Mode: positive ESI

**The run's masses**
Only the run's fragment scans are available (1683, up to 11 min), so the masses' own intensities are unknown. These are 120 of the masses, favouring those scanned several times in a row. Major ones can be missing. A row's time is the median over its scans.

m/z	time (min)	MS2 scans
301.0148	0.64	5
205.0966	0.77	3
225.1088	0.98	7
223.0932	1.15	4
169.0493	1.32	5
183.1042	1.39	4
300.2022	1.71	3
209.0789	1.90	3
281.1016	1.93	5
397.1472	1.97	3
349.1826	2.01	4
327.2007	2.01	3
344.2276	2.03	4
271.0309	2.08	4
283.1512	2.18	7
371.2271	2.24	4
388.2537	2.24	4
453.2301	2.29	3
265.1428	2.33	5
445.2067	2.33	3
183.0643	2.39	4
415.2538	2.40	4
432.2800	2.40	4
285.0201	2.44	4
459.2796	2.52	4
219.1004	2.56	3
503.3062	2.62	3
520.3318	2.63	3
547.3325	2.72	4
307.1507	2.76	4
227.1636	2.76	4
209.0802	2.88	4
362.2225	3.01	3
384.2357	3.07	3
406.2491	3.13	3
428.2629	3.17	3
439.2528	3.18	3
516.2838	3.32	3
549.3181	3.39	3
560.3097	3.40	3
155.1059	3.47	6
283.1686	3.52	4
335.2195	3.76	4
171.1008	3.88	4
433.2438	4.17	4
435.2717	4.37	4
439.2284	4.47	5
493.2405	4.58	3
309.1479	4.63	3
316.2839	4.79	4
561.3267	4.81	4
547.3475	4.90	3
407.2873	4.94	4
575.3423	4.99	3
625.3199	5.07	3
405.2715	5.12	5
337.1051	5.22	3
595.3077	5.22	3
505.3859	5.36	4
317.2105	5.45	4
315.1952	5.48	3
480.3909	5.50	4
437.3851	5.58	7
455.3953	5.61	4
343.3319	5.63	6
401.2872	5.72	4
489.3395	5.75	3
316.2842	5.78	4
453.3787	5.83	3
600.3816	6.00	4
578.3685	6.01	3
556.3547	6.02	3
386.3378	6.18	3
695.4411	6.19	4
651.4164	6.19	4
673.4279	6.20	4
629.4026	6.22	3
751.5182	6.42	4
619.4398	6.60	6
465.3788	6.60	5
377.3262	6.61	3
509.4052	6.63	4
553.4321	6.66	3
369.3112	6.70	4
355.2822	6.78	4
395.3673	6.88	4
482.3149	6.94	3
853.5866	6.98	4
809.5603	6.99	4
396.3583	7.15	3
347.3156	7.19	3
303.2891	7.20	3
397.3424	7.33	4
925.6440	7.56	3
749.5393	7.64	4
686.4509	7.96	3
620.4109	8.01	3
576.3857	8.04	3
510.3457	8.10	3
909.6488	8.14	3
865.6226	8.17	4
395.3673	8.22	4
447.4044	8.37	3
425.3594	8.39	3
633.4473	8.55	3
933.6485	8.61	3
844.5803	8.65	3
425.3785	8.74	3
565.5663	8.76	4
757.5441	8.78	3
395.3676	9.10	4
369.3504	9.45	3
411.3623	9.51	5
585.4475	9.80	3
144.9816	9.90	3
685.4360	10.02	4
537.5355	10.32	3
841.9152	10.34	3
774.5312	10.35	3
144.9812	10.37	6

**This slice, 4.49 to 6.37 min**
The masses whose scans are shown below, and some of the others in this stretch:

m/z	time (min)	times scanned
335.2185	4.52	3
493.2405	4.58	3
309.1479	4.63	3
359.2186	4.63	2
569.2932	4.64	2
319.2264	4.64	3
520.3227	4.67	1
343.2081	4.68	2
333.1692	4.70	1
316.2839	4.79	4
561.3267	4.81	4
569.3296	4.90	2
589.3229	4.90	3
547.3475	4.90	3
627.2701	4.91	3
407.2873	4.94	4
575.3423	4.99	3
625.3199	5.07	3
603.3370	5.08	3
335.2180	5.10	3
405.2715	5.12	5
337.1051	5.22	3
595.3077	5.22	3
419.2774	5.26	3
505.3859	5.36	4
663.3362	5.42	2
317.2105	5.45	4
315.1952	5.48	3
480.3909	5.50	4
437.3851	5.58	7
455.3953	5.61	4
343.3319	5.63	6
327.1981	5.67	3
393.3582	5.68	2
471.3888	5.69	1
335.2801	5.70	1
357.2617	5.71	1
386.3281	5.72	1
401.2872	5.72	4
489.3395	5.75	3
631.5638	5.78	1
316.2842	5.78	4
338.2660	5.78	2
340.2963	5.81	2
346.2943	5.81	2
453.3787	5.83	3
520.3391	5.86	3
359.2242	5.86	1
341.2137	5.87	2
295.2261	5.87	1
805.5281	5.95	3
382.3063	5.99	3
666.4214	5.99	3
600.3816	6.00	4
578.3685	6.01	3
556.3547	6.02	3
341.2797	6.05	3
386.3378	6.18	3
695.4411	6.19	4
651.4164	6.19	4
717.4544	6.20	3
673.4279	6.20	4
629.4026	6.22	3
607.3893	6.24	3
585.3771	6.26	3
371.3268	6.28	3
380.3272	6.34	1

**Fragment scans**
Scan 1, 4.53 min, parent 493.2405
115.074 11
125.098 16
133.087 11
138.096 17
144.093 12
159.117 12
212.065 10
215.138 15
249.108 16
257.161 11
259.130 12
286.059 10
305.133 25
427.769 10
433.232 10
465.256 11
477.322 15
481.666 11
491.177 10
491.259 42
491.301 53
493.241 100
Tentative composition C24H38NaO9+. Another ion of the same compound would help confirm this. Some main peaks are unassigned, so the spectrum may be mixed.

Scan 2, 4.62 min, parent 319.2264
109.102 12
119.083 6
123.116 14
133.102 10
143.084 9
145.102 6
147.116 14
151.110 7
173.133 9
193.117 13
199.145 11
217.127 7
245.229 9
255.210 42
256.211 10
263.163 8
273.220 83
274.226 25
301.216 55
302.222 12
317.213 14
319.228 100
Losses from the precursor: H2O to 301.216, CH2O2 to 273.220, CH2O2 + H2O to 255.210. Ranked ion formulas (unconfirmed): C20H31O3+ 0.94. If C20H31O3+: fragments: 301.216 C20H29O2+, 273.220 C19H29O+, 263.163 C16H23O3+, 255.210 C19H27+, 151.110 C10H15O+, 147.116 C11H15+, 143.084 C11H11+, 123.116 C9H15+. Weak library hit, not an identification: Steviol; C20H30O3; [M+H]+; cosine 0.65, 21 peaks.

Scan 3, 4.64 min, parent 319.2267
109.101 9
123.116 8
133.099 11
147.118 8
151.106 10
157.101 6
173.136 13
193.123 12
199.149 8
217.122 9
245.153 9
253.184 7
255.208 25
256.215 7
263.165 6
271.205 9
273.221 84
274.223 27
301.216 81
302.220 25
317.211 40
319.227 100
Composition C20H31O3+; not identified further. A better scan would help confirm this.

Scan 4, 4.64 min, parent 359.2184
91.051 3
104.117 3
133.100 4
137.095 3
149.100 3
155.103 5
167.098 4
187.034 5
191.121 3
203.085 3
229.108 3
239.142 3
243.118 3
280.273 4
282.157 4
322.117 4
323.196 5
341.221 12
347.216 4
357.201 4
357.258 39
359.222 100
Losses from the precursor: 2 H2O to 323.196. Low-mass fragments fit 137.095 C9H13O+, 133.100 C10H13+. No confident formula. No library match.

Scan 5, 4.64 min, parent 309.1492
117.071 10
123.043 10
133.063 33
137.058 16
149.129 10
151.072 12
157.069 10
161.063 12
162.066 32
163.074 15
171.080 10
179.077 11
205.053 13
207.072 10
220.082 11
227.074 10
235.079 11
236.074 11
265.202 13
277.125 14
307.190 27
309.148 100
Composition C20H21O3+; not identified further. A better scan would help confirm this.

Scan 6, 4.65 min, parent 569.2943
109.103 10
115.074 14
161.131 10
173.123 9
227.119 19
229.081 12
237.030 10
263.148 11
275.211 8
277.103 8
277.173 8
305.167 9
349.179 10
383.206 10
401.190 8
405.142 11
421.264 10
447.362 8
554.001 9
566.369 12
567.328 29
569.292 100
Low-mass fragments fit 161.131 C12H17+. No confident formula. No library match.

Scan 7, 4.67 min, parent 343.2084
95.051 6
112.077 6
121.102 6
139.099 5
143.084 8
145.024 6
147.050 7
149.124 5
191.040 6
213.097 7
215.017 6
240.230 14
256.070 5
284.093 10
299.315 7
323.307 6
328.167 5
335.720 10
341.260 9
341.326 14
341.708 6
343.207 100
Tentative composition C16H32NaO6+. Another ion of the same compound would help confirm this.

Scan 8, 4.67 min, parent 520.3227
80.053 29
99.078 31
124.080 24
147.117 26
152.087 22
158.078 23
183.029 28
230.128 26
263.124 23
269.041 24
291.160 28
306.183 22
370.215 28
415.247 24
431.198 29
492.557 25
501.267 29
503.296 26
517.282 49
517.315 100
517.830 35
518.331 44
No confident formula. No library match.

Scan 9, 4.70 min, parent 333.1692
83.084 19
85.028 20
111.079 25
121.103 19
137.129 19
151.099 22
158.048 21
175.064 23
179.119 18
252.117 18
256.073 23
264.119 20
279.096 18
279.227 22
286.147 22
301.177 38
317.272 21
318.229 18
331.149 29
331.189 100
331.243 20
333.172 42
Low-mass fragments fit 85.028 C4H5O2+. No confident formula. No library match.

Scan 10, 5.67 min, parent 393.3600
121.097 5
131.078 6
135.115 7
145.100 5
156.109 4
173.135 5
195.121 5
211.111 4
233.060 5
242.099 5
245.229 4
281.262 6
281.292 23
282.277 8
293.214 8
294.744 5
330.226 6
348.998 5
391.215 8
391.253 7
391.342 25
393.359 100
Low-mass fragments fit 145.100 C11H13+, 121.097 C4H13N2O2+. No confident formula. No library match.

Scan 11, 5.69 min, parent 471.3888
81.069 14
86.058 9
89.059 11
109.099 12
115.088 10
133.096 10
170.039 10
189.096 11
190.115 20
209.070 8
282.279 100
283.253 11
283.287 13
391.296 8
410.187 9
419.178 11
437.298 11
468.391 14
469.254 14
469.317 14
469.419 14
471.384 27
Low-mass fragments fit 133.096 C5H13N2O2+, 89.059 C4H9O2+, 81.069 C6H9+. No confident formula. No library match.

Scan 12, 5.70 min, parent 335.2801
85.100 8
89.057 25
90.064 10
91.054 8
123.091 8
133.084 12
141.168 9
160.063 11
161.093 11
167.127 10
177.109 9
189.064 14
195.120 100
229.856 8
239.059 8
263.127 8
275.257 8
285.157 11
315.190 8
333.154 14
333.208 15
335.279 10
Tentative composition C18H39O5+. A better scan would help confirm this. Some main peaks are unassigned, so the spectrum may be mixed.

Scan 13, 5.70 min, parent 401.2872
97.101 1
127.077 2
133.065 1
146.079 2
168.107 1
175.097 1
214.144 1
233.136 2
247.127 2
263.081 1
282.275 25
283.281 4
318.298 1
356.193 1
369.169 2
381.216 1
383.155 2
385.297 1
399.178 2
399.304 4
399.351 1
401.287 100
Composition C20H42NaO6+; not identified further. Another ion of the same compound would help confirm this.

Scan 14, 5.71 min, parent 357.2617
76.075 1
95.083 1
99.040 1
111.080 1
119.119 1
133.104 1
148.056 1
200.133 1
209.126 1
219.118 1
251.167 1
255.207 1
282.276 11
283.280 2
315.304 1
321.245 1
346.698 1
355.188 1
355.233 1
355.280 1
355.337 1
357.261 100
Tentative composition C18H38NaO5+. Another ion of the same compound would help confirm this.

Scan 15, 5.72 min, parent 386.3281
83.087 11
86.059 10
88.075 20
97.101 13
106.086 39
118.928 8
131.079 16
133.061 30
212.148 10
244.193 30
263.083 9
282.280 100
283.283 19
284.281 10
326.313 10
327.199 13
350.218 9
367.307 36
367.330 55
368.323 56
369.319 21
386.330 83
Low-mass fragments fit 106.086 C4H12NO2+, 97.101 C7H13+, 88.075 C4H10NO+, 86.059 C4H8NO+. No confident formula. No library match.

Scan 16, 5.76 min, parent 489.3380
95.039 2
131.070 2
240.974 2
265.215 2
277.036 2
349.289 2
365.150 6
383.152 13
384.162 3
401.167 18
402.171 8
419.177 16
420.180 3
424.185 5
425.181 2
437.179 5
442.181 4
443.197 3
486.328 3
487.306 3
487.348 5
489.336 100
Tentative composition C24H50NaO8+. Another ion of the same compound would help confirm this.

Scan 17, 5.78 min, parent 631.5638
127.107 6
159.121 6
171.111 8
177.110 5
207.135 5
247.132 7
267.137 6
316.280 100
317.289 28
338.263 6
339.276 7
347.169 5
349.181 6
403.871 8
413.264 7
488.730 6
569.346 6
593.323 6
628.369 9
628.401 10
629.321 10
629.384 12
Tentative composition C36H75N2O6+. A better scan would help confirm this. Some main peaks are unassigned, so the spectrum may be mixed.

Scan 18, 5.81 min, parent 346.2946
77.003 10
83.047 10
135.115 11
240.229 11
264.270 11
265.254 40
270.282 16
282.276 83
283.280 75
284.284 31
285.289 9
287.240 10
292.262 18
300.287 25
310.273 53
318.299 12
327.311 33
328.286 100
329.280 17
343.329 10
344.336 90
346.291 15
Composition C19H40NO4+; not identified further. A better scan would help confirm this.

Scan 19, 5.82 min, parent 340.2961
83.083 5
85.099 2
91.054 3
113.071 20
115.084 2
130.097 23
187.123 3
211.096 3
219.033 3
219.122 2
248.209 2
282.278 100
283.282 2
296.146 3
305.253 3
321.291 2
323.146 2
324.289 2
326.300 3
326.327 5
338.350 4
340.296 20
Tentative composition C19H38N3O2+. A better scan would help confirm this.
Peaks:
m/z 113.071 C5H9N2O+
m/z 130.097 C5H12N3O+
m/z 282.278 C18H36NO+ loss of CH2N2O
m/z 340.296 C19H38N3O2+ (precursor)

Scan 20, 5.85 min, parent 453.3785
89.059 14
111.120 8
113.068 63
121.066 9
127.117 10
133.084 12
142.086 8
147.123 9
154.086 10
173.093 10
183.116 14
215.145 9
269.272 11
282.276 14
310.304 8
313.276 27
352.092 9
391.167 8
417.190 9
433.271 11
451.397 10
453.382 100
Low-mass fragments fit 154.086 C8H12NO2+, 147.123 C5H15N4O+, 89.059 C4H9O2+. No confident formula. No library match.

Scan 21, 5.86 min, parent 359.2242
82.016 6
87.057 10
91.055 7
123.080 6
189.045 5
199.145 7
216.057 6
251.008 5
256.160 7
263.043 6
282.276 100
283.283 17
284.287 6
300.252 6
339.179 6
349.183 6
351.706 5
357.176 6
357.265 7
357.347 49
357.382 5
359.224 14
Low-mass fragments fit 123.080 C8H11O+. No confident formula. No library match.

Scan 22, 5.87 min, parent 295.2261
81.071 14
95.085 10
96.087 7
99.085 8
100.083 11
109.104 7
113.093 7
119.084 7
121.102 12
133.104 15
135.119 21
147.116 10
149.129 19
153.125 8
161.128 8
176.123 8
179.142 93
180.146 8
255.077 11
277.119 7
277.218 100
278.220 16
Composition C18H31O3+; not identified further. A better scan would help confirm this.

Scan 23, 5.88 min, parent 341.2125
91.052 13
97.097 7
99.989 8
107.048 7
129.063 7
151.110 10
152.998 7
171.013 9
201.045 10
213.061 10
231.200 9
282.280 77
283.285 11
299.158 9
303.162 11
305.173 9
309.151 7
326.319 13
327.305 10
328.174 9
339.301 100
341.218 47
Tentative composition C22H29O3+. A better scan would help confirm this. Some main peaks are unassigned, so the spectrum may be mixed.

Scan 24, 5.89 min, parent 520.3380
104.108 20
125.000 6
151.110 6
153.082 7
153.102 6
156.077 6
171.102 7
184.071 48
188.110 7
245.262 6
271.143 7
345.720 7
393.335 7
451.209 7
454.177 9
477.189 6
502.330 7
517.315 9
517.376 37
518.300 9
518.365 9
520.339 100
Composition C26H51NO7P+; not identified further. A better scan would help confirm this.

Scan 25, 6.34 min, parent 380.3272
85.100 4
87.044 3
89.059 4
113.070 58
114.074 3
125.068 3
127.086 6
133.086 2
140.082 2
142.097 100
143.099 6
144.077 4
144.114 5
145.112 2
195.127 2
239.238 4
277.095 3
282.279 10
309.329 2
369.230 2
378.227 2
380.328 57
Ranked ion formulas (unconfirmed): C22H42N3O2+ 0.54. If right, neutral C22H41N3O2, [M+H]+. If C22H42N3O2+: assigned product ions: 142.097 C6H12N3O+, 127.086 C6H11N2O+, 113.070 C5H9N2O+. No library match.

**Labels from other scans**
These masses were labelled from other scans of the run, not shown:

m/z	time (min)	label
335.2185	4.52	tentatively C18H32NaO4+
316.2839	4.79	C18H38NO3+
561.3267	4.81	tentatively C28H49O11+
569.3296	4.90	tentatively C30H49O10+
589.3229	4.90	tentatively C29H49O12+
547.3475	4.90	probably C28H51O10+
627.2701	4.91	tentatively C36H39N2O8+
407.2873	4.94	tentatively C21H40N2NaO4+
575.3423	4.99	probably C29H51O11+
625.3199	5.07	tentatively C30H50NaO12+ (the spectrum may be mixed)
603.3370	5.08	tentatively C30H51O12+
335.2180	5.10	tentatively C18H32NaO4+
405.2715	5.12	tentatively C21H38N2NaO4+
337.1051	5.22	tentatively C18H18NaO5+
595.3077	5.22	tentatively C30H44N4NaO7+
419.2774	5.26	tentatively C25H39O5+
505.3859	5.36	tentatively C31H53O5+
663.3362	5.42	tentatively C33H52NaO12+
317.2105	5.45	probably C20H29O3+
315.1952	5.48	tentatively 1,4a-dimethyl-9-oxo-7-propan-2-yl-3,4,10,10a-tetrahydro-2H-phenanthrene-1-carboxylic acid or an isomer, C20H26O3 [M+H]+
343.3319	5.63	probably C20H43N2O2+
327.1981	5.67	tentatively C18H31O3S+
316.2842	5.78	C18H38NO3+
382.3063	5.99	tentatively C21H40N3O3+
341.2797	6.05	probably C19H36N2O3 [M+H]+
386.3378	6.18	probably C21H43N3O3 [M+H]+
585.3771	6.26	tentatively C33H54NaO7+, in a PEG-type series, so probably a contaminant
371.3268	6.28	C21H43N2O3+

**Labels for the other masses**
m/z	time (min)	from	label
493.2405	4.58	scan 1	tentatively C24H38NaO9+ (the spectrum may be mixed)
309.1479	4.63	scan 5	probably C20H21O3+
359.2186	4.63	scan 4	unknown
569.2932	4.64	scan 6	unknown
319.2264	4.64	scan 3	probably C20H31O3+
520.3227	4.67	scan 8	unknown
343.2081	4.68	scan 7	tentatively C16H32NaO6+
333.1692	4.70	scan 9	unknown
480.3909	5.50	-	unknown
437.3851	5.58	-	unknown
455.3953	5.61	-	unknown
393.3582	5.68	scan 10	unknown
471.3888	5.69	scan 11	unknown
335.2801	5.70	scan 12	tentatively C18H39O5+ (the spectrum may be mixed)
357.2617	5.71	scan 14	tentatively C18H38NaO5+
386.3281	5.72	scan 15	unknown
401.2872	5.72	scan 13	probably C20H42NaO6+
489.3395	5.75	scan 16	tentatively C24H50NaO8+
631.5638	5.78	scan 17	tentatively C36H75N2O6+ (the spectrum may be mixed)
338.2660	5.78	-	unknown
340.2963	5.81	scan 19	tentatively C19H38N3O2+
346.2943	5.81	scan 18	probably C19H40NO4+
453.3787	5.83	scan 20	unknown
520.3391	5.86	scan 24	probably C26H51NO7P+
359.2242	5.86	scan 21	unknown
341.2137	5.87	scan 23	tentatively C22H29O3+ (the spectrum may be mixed)
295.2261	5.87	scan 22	probably C18H31O3+
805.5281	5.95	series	probably an ethoxylated polymer, one of a series with steps of C2H4O
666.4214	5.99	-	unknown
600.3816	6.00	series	probably an ethoxylated polymer, one of a series with steps of C2H4O
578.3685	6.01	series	probably an ethoxylated polymer, one of a series with steps of C2H4O
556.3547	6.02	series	probably an ethoxylated polymer, one of a series with steps of C2H4O
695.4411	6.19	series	probably an ethoxylated polymer, one of a series with steps of C2H4O
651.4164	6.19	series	probably an ethoxylated polymer, one of a series with steps of C2H4O
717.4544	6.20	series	probably an ethoxylated polymer, one of a series with steps of C2H4O
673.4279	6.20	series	probably an ethoxylated polymer, one of a series with steps of C2H4O
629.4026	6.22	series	probably an ethoxylated polymer, one of a series with steps of C2H4O
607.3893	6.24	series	probably an ethoxylated polymer, one of a series with steps of C2H4O
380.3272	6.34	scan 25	unknown